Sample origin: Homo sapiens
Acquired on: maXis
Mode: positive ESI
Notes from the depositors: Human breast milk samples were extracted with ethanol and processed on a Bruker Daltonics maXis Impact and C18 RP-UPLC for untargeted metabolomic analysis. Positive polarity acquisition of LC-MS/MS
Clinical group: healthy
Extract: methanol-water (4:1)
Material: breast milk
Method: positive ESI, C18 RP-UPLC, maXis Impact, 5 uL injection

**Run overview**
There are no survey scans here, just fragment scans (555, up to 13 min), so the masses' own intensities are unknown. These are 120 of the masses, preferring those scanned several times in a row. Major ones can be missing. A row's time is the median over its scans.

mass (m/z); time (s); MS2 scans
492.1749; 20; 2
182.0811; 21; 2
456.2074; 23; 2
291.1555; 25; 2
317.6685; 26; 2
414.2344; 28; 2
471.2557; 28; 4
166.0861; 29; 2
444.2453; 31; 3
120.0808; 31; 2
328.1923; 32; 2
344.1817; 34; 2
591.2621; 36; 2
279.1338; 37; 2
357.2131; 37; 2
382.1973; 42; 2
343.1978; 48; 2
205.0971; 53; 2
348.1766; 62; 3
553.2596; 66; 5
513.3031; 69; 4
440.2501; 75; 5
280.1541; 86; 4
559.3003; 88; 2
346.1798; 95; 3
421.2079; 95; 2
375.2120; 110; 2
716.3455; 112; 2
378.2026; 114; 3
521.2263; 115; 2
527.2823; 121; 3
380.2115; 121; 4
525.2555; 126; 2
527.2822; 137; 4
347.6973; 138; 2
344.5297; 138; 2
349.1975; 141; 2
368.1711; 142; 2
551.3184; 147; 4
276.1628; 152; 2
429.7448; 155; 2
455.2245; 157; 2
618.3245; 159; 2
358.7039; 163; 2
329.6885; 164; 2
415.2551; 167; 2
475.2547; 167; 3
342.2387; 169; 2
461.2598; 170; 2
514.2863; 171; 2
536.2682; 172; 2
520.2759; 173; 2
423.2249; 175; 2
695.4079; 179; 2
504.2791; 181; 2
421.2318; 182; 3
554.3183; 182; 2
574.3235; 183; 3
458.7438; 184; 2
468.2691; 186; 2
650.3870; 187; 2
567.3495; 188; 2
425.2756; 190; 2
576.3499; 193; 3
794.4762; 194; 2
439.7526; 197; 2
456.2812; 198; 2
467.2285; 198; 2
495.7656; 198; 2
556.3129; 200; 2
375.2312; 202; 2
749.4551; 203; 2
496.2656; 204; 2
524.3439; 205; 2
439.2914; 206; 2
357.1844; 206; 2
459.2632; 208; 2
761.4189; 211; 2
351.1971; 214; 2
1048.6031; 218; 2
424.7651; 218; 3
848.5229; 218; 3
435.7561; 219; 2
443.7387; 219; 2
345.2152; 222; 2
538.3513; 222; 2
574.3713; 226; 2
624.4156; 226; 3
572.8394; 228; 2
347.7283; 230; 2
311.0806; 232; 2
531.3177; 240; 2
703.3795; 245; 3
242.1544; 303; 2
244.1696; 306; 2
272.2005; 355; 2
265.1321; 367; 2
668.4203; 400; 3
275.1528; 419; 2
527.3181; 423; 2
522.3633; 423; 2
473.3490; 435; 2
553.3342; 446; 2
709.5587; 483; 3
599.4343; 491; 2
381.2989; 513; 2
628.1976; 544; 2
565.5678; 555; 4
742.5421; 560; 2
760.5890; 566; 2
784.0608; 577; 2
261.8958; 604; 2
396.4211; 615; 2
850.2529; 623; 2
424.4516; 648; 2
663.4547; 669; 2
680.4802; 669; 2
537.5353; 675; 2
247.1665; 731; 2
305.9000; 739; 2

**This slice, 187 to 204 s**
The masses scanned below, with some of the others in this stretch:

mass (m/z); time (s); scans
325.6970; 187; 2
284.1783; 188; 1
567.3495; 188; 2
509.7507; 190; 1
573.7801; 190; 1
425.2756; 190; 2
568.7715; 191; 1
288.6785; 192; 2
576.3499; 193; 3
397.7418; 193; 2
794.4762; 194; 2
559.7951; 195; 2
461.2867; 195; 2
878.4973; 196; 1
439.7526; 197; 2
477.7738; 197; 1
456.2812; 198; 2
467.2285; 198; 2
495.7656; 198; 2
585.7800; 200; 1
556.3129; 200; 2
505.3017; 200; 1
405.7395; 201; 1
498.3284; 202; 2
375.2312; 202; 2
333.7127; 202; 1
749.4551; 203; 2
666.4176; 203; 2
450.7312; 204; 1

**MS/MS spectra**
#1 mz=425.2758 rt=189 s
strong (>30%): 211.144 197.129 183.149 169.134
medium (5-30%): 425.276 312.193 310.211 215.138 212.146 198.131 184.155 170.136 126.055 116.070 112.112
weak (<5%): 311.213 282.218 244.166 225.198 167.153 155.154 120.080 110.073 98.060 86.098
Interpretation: C21H37N4O5+; most likely C21H36N4O5 as [M+H]+. No structure assigned.
Chance of each structure for C21H36N4O5 [M+H]+: CC(C)CC(N)C(=O)N1CCCC1C(=O)NC(C(=O)N1CCCC1C(=O)O)C(C)C (in silico): 0.14; CCC(C)C(N)C(=O)N1CCCC1C(=O)NC(C(=O)N1CCCC1C(=O)O)C(C)C (in silico): 0.04; other: 0.82

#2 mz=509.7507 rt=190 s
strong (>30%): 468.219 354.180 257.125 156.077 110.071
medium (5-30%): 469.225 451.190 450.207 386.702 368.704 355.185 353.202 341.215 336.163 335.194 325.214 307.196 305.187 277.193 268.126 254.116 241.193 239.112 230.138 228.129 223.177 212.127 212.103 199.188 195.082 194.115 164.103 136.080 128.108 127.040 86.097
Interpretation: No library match. No formula scored well. By mass alone: 156.077 C6H10N3O2+, 86.097 C5H12N+.

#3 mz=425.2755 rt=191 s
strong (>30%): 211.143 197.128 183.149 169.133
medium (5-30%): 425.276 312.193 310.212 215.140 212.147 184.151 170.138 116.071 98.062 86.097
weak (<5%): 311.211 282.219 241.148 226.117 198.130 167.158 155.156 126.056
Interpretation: C21H37N4O5+; most likely C21H36N4O5 as [M+H]+. No structure assigned.
Chance of each structure for C21H36N4O5 [M+H]+: CC(C)CC(N)C(=O)N1CCCC1C(=O)NC(C(=O)N1CCCC1C(=O)O)C(C)C (in silico): 0.14; CCC(C)C(N)C(=O)N1CCCC1C(=O)NC(C(=O)N1CCCC1C(=O)O)C(C)C (in silico): 0.04; other: 0.82

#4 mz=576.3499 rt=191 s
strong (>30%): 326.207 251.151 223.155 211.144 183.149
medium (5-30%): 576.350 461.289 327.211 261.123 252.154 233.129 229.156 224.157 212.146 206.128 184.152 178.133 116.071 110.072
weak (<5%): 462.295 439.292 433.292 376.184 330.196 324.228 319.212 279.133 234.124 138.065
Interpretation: C28H46N7O6+; most likely C28H45N7O6 as [M+H]+. No structure assigned. Class: Polypeptides.
Chance of each structure for C28H45N7O6 [M+H]+: CC(C)CC(NC(=O)C1CCCN1C(=O)C(CC(C)C)NC(=O)C(N)Cc1cnc[nH]1)C(=O)N1CCCC1C(=O)O: 0.13; CCC(C)C(NC(=O)C1CCCN1C(=O)C(NC(=O)C(N)Cc1cnc[nH]1)C(C)CC)C(=O)N1CCCC1C(=O)O (in silico): 0.04; CCC(C)C(NC(=O)C(N)Cc1cnc[nH]1)C(=O)N1CCCC1C(=O)NC(CC(C)C)C(=O)N1CCCC1C(=O)O (in silico): 0.03; other: 0.80

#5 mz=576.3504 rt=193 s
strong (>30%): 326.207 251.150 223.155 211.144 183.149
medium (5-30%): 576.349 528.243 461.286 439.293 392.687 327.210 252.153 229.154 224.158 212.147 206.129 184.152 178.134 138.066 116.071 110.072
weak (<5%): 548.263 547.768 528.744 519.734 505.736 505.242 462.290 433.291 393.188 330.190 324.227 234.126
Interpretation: C28H46N7O6+; most likely C28H45N7O6 as [M+H]+. No structure assigned. Class: Polypeptides.
Chance of each structure for C28H45N7O6 [M+H]+: CC(C)CC(NC(=O)C1CCCN1C(=O)C(CC(C)C)NC(=O)C(N)Cc1cnc[nH]1)C(=O)N1CCCC1C(=O)O: 0.13; CCC(C)C(NC(=O)C1CCCN1C(=O)C(NC(=O)C(N)Cc1cnc[nH]1)C(C)CC)C(=O)N1CCCC1C(=O)O (in silico): 0.04; CCC(C)C(NC(=O)C(N)Cc1cnc[nH]1)C(=O)N1CCCC1C(=O)NC(CC(C)C)C(=O)N1CCCC1C(=O)O (in silico): 0.03; other: 0.80

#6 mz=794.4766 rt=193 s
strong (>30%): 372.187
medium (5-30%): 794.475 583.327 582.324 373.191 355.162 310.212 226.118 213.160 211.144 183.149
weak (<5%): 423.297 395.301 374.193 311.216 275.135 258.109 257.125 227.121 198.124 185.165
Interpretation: Tentatively CCC(C)C(NC(=O)C1CCCN1C(=O)C(CC(C)C)NC(=O)C(N)C(C)C)C(=O)N1CCCC1C(=O)NC(CCC(N)=O)C(=O)NC(CCC(N)=O)C(=O)O or a related isomer (C37H63N9O10, [M+H]+). Class: Polypeptides.
Chance of each structure for C37H63N9O10 [M+H]+: CCC(C)C(NC(=O)C1CCCN1C(=O)C(CC(C)C)NC(=O)C(N)C(C)C)C(=O)N1CCCC1C(=O)NC(CCC(N)=O)C(=O)NC(CCC(N)=O)C(=O)O: 0.28; CCC(C)C(NC(=O)C(N)C(C)C)C(=O)N1CCCC1C(=O)NC(C(=O)N1CCCC1C(=O)NC(CCC(N)=O)C(=O)NC(CCC(N)=O)C(=O)O)C(C)CC (in silico): 0.04; other: 0.68

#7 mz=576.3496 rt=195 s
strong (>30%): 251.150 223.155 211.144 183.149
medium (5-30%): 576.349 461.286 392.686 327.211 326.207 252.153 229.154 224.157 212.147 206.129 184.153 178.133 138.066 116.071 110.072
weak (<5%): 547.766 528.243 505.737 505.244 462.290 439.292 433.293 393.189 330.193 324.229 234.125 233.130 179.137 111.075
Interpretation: C28H46N7O6+; most likely C28H45N7O6 as [M+H]+. No structure assigned. Class: Polypeptides.
Chance of each structure for C28H45N7O6 [M+H]+: CC(C)CC(NC(=O)C1CCCN1C(=O)C(CC(C)C)NC(=O)C(N)Cc1cnc[nH]1)C(=O)N1CCCC1C(=O)O: 0.13; CCC(C)C(NC(=O)C1CCCN1C(=O)C(NC(=O)C(N)Cc1cnc[nH]1)C(C)CC)C(=O)N1CCCC1C(=O)O (in silico): 0.04; CCC(C)C(NC(=O)C(N)Cc1cnc[nH]1)C(=O)N1CCCC1C(=O)NC(CC(C)C)C(=O)N1CCCC1C(=O)O (in silico): 0.03; other: 0.80

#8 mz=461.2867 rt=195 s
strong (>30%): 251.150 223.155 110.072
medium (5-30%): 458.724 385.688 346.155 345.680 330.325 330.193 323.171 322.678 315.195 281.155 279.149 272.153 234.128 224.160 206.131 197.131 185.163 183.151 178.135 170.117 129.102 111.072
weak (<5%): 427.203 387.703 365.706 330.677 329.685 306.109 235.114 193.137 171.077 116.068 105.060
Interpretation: Best ion formula, uncertain: C23H37N6O4+.

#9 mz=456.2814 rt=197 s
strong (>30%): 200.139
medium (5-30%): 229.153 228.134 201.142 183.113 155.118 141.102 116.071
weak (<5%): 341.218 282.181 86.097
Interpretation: C21H38N5O6+; most likely C21H37N5O6 as [M+H]+. No structure assigned.
Chance of each structure for C21H37N5O6 [M+H]+: CC(C)CC(NC(=O)C(N)CC(N)=O)C(=O)NC(CC(C)C)C(=O)N1CCCC1C(=O)O (in silico): 0.05; CCC(C)C(NC(=O)C(N)CC(N)=O)C(=O)NC(CC(C)C)C(=O)N1CCCC1C(=O)O (in silico): 0.04; CCC(C)C(NC(=O)C(CC(C)C)NC(=O)C(N)CC(N)=O)C(=O)N1CCCC1C(=O)O (in silico): 0.03; other: 0.88

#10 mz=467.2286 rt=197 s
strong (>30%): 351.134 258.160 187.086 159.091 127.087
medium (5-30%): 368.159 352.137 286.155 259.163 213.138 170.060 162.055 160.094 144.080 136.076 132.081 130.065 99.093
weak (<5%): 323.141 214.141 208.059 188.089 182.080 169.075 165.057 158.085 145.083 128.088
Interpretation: [M+H]+ of C25H30N4O5; probably CC(C)C(N)C(=O)NC(Cc1c[nH]c2ccccc12)C(=O)NC(Cc1ccc(O)cc1)C(=O)O or a near isomer. Class: Polypeptides.

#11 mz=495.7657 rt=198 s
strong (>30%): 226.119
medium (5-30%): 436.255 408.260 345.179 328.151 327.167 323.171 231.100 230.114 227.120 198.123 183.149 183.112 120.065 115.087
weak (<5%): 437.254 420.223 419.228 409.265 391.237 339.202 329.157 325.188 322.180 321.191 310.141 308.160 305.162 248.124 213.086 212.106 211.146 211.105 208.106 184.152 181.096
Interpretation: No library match. No formula scored well. By mass alone: 120.065 C4H10NO3+, 115.087 C5H11N2O+.

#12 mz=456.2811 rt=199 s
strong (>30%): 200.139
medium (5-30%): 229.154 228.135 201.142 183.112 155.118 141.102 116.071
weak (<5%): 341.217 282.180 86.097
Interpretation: C21H38N5O6+; most likely C21H37N5O6 as [M+H]+. No structure assigned.
Chance of each structure for C21H37N5O6 [M+H]+: CC(C)CC(NC(=O)C(N)CC(N)=O)C(=O)NC(CC(C)C)C(=O)N1CCCC1C(=O)O (in silico): 0.05; CCC(C)C(NC(=O)C(N)CC(N)=O)C(=O)NC(CC(C)C)C(=O)N1CCCC1C(=O)O (in silico): 0.04; CCC(C)C(NC(=O)C(CC(C)C)NC(=O)C(N)CC(N)=O)C(=O)N1CCCC1C(=O)O (in silico): 0.03; other: 0.88

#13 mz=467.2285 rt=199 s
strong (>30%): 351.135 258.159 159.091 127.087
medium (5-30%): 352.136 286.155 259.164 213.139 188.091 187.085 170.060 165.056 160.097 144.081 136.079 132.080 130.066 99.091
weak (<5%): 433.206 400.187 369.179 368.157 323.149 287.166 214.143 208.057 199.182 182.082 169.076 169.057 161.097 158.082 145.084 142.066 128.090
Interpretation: [M+H]+ of C25H30N4O5; probably CC(C)C(N)C(=O)NC(Cc1c[nH]c2ccccc12)C(=O)NC(Cc1ccc(O)cc1)C(=O)O or a near isomer. Class: Polypeptides.

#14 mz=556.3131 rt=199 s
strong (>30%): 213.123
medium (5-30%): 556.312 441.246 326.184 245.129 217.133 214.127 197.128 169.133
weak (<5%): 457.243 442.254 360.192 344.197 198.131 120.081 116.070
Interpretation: C29H42N5O6+; most likely C29H41N5O6 as [M+H]+. No structure assigned. Class: Polypeptides.
Chance of each structure for C29H41N5O6 [M+H]+: CC(C)C(N)C(=O)N1CCCC1C(=O)NC(Cc1ccccc1)C(=O)N1CCCC1C(=O)N1CCCC1C(=O)O (in silico): 0.21; other: 0.79

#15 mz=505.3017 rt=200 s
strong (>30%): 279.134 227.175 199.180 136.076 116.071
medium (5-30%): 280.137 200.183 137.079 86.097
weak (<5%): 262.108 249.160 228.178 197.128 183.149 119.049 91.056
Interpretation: C26H41N4O6+; most likely C26H40N4O6 as [M+H]+. No structure assigned. Class: Polypeptides.

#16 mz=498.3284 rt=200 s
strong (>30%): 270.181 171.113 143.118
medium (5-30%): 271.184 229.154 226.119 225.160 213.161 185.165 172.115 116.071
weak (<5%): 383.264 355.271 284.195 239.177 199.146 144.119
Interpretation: C24H44N5O6+; most likely C24H43N5O6 as [M+H]+. No structure assigned.

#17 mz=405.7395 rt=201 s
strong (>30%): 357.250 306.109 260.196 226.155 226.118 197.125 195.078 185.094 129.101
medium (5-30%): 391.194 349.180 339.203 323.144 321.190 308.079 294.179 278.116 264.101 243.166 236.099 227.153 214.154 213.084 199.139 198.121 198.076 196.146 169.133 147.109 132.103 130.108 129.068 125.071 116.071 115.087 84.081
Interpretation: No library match. No formula scored well. By mass alone: 116.071 C5H10NO2+, 115.087 C5H11N2O+, 84.081 C5H10N+.

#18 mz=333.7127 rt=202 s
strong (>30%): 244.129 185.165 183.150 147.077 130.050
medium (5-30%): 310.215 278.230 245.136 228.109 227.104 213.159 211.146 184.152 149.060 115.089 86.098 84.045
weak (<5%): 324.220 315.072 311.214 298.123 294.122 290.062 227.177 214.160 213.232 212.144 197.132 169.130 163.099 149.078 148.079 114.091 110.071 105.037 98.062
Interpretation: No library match. No formula scored well. By mass alone: 130.050 C5H8NO3+.

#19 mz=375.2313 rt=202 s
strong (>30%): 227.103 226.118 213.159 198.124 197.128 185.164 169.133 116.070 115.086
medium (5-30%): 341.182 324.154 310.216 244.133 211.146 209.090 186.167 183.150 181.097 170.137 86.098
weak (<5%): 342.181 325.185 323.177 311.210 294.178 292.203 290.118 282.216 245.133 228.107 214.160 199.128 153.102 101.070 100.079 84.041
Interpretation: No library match. No formula scored well. By mass alone: 116.070 C5H10NO2+, 115.086 C5H11N2O+.

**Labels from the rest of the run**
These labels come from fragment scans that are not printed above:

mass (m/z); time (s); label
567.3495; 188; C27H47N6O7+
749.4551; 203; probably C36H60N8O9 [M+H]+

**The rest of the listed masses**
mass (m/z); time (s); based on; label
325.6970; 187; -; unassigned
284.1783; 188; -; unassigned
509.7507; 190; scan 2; unassigned
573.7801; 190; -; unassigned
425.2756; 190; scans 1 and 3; probably C21H36N4O5 [M+H]+
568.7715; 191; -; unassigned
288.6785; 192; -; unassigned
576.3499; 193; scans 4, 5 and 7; probably C28H45N7O6 [M+H]+
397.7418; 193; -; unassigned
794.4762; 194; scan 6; tentatively CCC(C)C(NC(=O)C1CCCN1C(=O)C(CC(C)C)NC(=O)C(N)C(C)C)C(=O)N1CCCC1C(=O)NC(CCC(N)=O)C(=O)NC(CCC(N)=O)C(=O)O or an isomer, C37H63N9O10 [M+H]+
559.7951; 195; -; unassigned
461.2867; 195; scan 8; tentatively C23H37N6O4+
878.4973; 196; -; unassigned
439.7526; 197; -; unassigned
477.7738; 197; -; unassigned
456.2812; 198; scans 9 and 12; probably C21H37N5O6 [M+H]+
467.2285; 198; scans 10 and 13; likely CC(C)C(N)C(=O)NC(Cc1c[nH]c2ccccc12)C(=O)NC(Cc1ccc(O)cc1)C(=O)O or an isomer, C25H30N4O5 [M+H]+
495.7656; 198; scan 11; unassigned
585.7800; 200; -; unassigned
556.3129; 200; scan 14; probably C29H41N5O6 [M+H]+
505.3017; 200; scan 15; probably C26H40N4O6 [M+H]+
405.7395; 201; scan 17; unassigned
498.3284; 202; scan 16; probably C24H43N5O6 [M+H]+
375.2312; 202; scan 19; unassigned
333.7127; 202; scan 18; unassigned
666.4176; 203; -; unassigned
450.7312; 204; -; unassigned